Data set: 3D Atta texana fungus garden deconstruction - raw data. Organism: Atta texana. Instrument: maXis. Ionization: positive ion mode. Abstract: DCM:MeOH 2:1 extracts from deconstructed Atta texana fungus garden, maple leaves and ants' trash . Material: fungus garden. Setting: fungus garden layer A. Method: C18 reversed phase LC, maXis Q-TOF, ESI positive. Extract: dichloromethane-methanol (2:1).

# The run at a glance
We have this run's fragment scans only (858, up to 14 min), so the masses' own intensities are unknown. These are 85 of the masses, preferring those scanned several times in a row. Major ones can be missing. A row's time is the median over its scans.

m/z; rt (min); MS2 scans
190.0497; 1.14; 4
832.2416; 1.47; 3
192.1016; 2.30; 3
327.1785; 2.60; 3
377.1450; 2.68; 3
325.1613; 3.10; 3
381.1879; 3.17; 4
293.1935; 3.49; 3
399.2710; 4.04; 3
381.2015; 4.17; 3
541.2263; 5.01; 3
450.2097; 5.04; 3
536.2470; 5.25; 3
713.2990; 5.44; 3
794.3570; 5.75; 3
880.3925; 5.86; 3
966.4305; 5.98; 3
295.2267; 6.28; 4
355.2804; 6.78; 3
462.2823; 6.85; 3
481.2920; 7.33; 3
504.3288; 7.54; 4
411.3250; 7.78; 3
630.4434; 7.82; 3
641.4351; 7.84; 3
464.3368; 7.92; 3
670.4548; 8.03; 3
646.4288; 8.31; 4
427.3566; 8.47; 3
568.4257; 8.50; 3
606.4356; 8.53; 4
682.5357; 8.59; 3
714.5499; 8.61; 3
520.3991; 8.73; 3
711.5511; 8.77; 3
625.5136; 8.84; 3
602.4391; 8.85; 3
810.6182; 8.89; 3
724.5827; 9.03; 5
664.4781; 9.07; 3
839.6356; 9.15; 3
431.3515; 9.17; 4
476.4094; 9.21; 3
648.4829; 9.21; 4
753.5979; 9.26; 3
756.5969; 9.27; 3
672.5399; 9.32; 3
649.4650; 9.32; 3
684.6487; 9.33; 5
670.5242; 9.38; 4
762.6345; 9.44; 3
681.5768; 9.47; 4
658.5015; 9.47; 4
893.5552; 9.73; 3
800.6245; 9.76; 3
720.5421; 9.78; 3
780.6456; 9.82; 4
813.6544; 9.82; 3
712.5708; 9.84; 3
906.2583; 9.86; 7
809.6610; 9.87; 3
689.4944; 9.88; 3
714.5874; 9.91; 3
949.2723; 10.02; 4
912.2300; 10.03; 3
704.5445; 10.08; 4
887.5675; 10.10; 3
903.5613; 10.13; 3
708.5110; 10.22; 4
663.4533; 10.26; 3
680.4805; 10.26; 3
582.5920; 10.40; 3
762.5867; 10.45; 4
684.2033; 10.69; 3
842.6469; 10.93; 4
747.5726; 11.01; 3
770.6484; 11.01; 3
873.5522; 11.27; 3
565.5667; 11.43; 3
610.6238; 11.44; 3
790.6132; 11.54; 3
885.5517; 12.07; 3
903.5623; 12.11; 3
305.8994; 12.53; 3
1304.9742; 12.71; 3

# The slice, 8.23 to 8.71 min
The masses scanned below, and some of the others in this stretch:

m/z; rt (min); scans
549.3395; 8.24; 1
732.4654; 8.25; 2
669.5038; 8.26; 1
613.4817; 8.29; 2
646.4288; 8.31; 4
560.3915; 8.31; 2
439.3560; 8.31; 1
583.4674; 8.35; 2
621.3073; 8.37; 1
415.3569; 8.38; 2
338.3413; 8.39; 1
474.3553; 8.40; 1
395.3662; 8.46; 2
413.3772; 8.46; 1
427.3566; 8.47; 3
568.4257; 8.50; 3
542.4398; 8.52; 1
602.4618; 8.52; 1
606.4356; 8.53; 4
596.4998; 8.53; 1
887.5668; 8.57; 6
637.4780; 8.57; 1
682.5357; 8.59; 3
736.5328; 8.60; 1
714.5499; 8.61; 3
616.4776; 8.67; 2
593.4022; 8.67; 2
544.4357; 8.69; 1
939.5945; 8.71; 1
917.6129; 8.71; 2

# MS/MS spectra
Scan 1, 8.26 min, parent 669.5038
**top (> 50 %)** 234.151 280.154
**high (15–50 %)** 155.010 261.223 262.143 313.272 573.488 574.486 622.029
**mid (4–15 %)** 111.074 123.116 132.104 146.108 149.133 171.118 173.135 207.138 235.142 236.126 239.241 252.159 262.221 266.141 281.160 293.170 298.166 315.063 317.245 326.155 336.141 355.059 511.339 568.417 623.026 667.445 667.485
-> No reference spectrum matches. No formula scored well. Small ions: 149.133 C11H17+, 123.116 C9H15+.

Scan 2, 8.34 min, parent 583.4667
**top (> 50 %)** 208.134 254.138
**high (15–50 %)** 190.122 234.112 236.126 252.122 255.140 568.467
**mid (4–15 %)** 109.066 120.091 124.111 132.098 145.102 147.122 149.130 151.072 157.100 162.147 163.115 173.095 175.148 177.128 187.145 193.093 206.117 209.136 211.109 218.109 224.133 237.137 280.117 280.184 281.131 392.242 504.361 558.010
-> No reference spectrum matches. No formula scored well. Small ions: 157.100 C12H13+, 124.111 C8H14N+.

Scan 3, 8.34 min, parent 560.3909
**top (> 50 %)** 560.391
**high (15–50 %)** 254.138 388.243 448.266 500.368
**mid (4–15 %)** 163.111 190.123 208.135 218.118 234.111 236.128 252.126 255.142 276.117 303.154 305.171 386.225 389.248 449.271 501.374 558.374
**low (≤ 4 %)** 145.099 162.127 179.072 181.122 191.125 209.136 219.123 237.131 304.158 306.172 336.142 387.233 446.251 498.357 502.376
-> Ion formula C31H55NNaO6+; adduct and structure open. A better scan would help confirm this.

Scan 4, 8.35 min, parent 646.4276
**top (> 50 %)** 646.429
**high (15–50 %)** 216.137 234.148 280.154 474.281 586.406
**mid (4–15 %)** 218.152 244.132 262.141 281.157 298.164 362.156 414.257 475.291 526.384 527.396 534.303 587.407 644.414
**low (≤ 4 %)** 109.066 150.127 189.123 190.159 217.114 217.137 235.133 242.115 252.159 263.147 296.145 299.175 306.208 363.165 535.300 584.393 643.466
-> Best ion formula, uncertain: C35H61NNaO8+.

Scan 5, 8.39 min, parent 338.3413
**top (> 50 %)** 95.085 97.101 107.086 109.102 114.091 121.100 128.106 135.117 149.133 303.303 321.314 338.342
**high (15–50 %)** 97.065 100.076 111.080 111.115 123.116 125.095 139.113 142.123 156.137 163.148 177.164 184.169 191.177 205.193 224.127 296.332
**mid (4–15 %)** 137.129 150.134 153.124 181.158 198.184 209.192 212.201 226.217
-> Fragment formulas: 121.100 C9H13+, 109.102 C8H13+. Likely formula C22H43NO ([M+H]+, ion C22H44NO+).

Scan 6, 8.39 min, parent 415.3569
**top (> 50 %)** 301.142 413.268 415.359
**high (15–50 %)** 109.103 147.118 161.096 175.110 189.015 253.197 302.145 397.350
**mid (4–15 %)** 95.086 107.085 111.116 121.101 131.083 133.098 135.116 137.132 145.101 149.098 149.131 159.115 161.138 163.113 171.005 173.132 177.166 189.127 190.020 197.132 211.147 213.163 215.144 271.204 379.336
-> Ion formula C28H47O2+; adduct and structure open. A better scan would help confirm this.

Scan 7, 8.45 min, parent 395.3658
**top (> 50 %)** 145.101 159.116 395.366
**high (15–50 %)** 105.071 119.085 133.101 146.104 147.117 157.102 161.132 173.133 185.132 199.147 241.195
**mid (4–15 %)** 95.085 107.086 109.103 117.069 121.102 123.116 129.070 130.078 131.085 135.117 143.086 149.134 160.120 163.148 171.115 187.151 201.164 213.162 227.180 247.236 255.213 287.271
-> Best ion formula, uncertain: C29H47+.
Candidates, with the chance of each: Ikshusterol, CCC(CCC(C)C1CCC2C3C(O)C=C4CC(O)CCC4(C)C3CCC12C)C(C)C as [M+H-2H2O]+, p=0.19; Stigmast-4-ene-3,6-diol, CCC(CCC(C)C1CCC2C3CC(O)C4=CC(O)CCC4(C)C3CCC12C)C(C)C as [M+H-2H2O]+, p=0.04; CCC(CCC(C)C1CCC2C3C=CC4=CC=CCC4(C)C3CCC12C)C(C)C as [M+H]+, p=0.04; something else, p=0.73

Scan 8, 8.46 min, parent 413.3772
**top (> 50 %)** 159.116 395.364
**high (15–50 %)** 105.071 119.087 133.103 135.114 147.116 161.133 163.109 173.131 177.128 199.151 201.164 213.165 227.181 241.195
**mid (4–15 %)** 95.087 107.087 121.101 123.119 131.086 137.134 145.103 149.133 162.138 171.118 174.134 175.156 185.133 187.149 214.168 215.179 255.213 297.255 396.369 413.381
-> Ion formula C29H49O+; adduct and structure open. A better scan would help confirm this.

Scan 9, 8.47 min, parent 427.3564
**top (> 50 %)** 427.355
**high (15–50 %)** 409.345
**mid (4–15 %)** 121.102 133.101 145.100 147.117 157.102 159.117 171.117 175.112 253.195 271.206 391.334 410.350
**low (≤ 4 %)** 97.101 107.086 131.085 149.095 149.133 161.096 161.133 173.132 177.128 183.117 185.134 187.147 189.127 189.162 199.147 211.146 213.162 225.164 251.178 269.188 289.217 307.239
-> Likely formula C29H46O2 ([M+H]+, ion C29H47O2+). Likely class: Steroids and steroid derivatives.

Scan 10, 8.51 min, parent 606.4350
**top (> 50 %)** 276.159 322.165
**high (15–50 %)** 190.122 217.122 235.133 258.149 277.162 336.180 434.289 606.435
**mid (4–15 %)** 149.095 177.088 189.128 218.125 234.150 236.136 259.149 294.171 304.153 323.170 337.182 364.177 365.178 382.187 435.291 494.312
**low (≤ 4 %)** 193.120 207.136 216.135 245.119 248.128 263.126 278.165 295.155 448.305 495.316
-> Best ion formula, uncertain: C35H60NO7+. A better scan would help confirm this.

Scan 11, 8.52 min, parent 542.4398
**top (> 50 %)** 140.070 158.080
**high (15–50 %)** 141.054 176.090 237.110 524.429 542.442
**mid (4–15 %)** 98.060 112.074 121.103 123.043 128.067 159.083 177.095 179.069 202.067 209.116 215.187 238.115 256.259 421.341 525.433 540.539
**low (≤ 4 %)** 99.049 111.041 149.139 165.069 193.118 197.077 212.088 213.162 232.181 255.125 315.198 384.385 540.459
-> Best ion formula, uncertain: C31H60NO6+. Another ion of the same compound would help confirm this.

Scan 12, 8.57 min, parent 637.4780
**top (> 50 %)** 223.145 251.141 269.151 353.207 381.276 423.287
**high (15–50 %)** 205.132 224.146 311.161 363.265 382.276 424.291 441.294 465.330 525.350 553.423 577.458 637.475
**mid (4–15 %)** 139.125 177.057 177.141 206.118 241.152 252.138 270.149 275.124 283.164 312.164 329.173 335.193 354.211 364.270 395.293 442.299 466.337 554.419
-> Best ion formula, uncertain: C39H66NaO5+.

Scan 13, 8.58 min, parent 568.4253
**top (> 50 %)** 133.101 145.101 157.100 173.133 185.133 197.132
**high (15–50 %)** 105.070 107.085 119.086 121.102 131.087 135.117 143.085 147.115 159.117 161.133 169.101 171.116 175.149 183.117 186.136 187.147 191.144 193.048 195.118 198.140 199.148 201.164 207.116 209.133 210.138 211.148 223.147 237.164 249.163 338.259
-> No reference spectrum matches. Tentative formulas, best first: C38H54N3O+ 0.15. Small ions: 173.133 C13H17+, 171.116 C13H15+, 157.100 C12H13+, 145.101 C11H13+, 133.101 C10H13+.

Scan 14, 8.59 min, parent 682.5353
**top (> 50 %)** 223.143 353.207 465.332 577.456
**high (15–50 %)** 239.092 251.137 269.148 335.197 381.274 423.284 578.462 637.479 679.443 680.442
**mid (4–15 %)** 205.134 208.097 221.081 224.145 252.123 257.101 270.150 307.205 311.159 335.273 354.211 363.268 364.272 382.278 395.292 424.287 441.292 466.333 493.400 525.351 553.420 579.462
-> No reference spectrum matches. Tentative formulas, best first: C38H72N3O7+ 0.10. Neutral losses: C2H7N to 637.479.

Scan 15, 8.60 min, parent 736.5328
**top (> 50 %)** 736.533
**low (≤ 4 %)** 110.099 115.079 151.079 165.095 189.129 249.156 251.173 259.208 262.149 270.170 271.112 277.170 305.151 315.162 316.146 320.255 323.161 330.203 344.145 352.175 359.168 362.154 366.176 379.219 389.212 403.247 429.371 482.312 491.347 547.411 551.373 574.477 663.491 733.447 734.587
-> A weak lead: HexCer 34:2;O3, C40H75NO9, [M+Na]+. Another ion of the same compound would help confirm this.

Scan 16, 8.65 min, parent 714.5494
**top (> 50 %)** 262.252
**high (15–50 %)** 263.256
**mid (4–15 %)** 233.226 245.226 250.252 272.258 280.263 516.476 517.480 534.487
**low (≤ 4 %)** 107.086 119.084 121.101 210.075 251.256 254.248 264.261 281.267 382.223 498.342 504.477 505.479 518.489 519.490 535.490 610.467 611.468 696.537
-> Appears at about the same time as scan 15, and together they fit one molecule, C40H75NO9, as [M+Na]+ there and [M+H]+ here. A weak lead: HexCer 34:2;O3, C40H75NO9, [M+H]+.

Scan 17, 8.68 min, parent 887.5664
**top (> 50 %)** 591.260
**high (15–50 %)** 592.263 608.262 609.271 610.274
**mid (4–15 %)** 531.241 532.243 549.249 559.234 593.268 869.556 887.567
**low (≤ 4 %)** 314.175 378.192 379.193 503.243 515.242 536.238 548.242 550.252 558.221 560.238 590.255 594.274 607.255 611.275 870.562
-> Best ion formula, uncertain: C55H75N4O6+. Another ion of the same compound would help confirm this.

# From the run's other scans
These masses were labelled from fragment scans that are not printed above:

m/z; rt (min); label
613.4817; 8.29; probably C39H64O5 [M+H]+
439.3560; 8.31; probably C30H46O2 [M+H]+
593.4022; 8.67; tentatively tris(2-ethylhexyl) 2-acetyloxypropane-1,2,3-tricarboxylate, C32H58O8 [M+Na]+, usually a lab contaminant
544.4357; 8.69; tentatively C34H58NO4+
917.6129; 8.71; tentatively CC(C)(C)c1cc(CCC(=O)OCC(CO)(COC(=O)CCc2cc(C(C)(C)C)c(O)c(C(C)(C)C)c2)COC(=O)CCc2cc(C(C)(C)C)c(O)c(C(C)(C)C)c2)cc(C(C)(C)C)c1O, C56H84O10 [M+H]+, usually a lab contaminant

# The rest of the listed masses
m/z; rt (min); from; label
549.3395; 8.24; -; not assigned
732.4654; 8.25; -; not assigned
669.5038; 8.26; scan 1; not assigned
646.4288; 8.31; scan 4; tentatively C35H61NNaO8+
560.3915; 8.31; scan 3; probably C31H55NNaO6+
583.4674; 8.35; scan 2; not assigned
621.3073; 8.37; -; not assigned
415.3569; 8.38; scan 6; probably C28H47O2+
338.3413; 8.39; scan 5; probably C22H43NO [M+H]+
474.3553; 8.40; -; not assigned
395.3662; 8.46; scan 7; tentatively C29H47+
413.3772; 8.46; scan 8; probably C29H49O+
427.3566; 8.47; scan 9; probably C29H46O2 [M+H]+
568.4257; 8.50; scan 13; not assigned
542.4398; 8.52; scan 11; tentatively C31H60NO6+
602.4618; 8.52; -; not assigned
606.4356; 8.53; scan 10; tentatively C35H60NO7+
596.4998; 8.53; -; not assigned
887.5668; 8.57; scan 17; tentatively C55H75N4O6+
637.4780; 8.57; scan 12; tentatively C39H66NaO5+
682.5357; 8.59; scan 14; not assigned
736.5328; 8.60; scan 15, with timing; probably [M+Na]+ of the molecule that gives 714.5499 (tentatively HexCer 34:2;O3)
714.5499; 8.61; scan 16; tentatively HexCer 34:2;O3, C40H75NO9 [M+H]+
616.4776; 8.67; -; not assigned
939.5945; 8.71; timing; probably [M+Na]+ of the molecule that gives 917.6129 (C56H84O10), usually a lab contaminant

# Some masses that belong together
- At 8.61 min, 2 masses probably come from one molecule, tentatively HexCer 34:2;O3 (C40H75NO9): 714.5499 [M+H]+ and 736.5328 [M+Na]+.
- At 8.71 min, 2 masses probably come from one molecule, tentatively CC(C)(C)c1cc(CCC(=O)OCC(CO)(COC(=O)CCc2cc(C(C)(C)C)c(O)c(C(C)(C)C)c2)COC(=O)CCc2cc(C(C)(C)C)c(O)c(C(C)(C)C)c2)cc(C(C)(C)C)c1O (C56H84O10), usually a lab contaminant: 917.6129 [M+H]+ and 939.5945 [M+Na]+.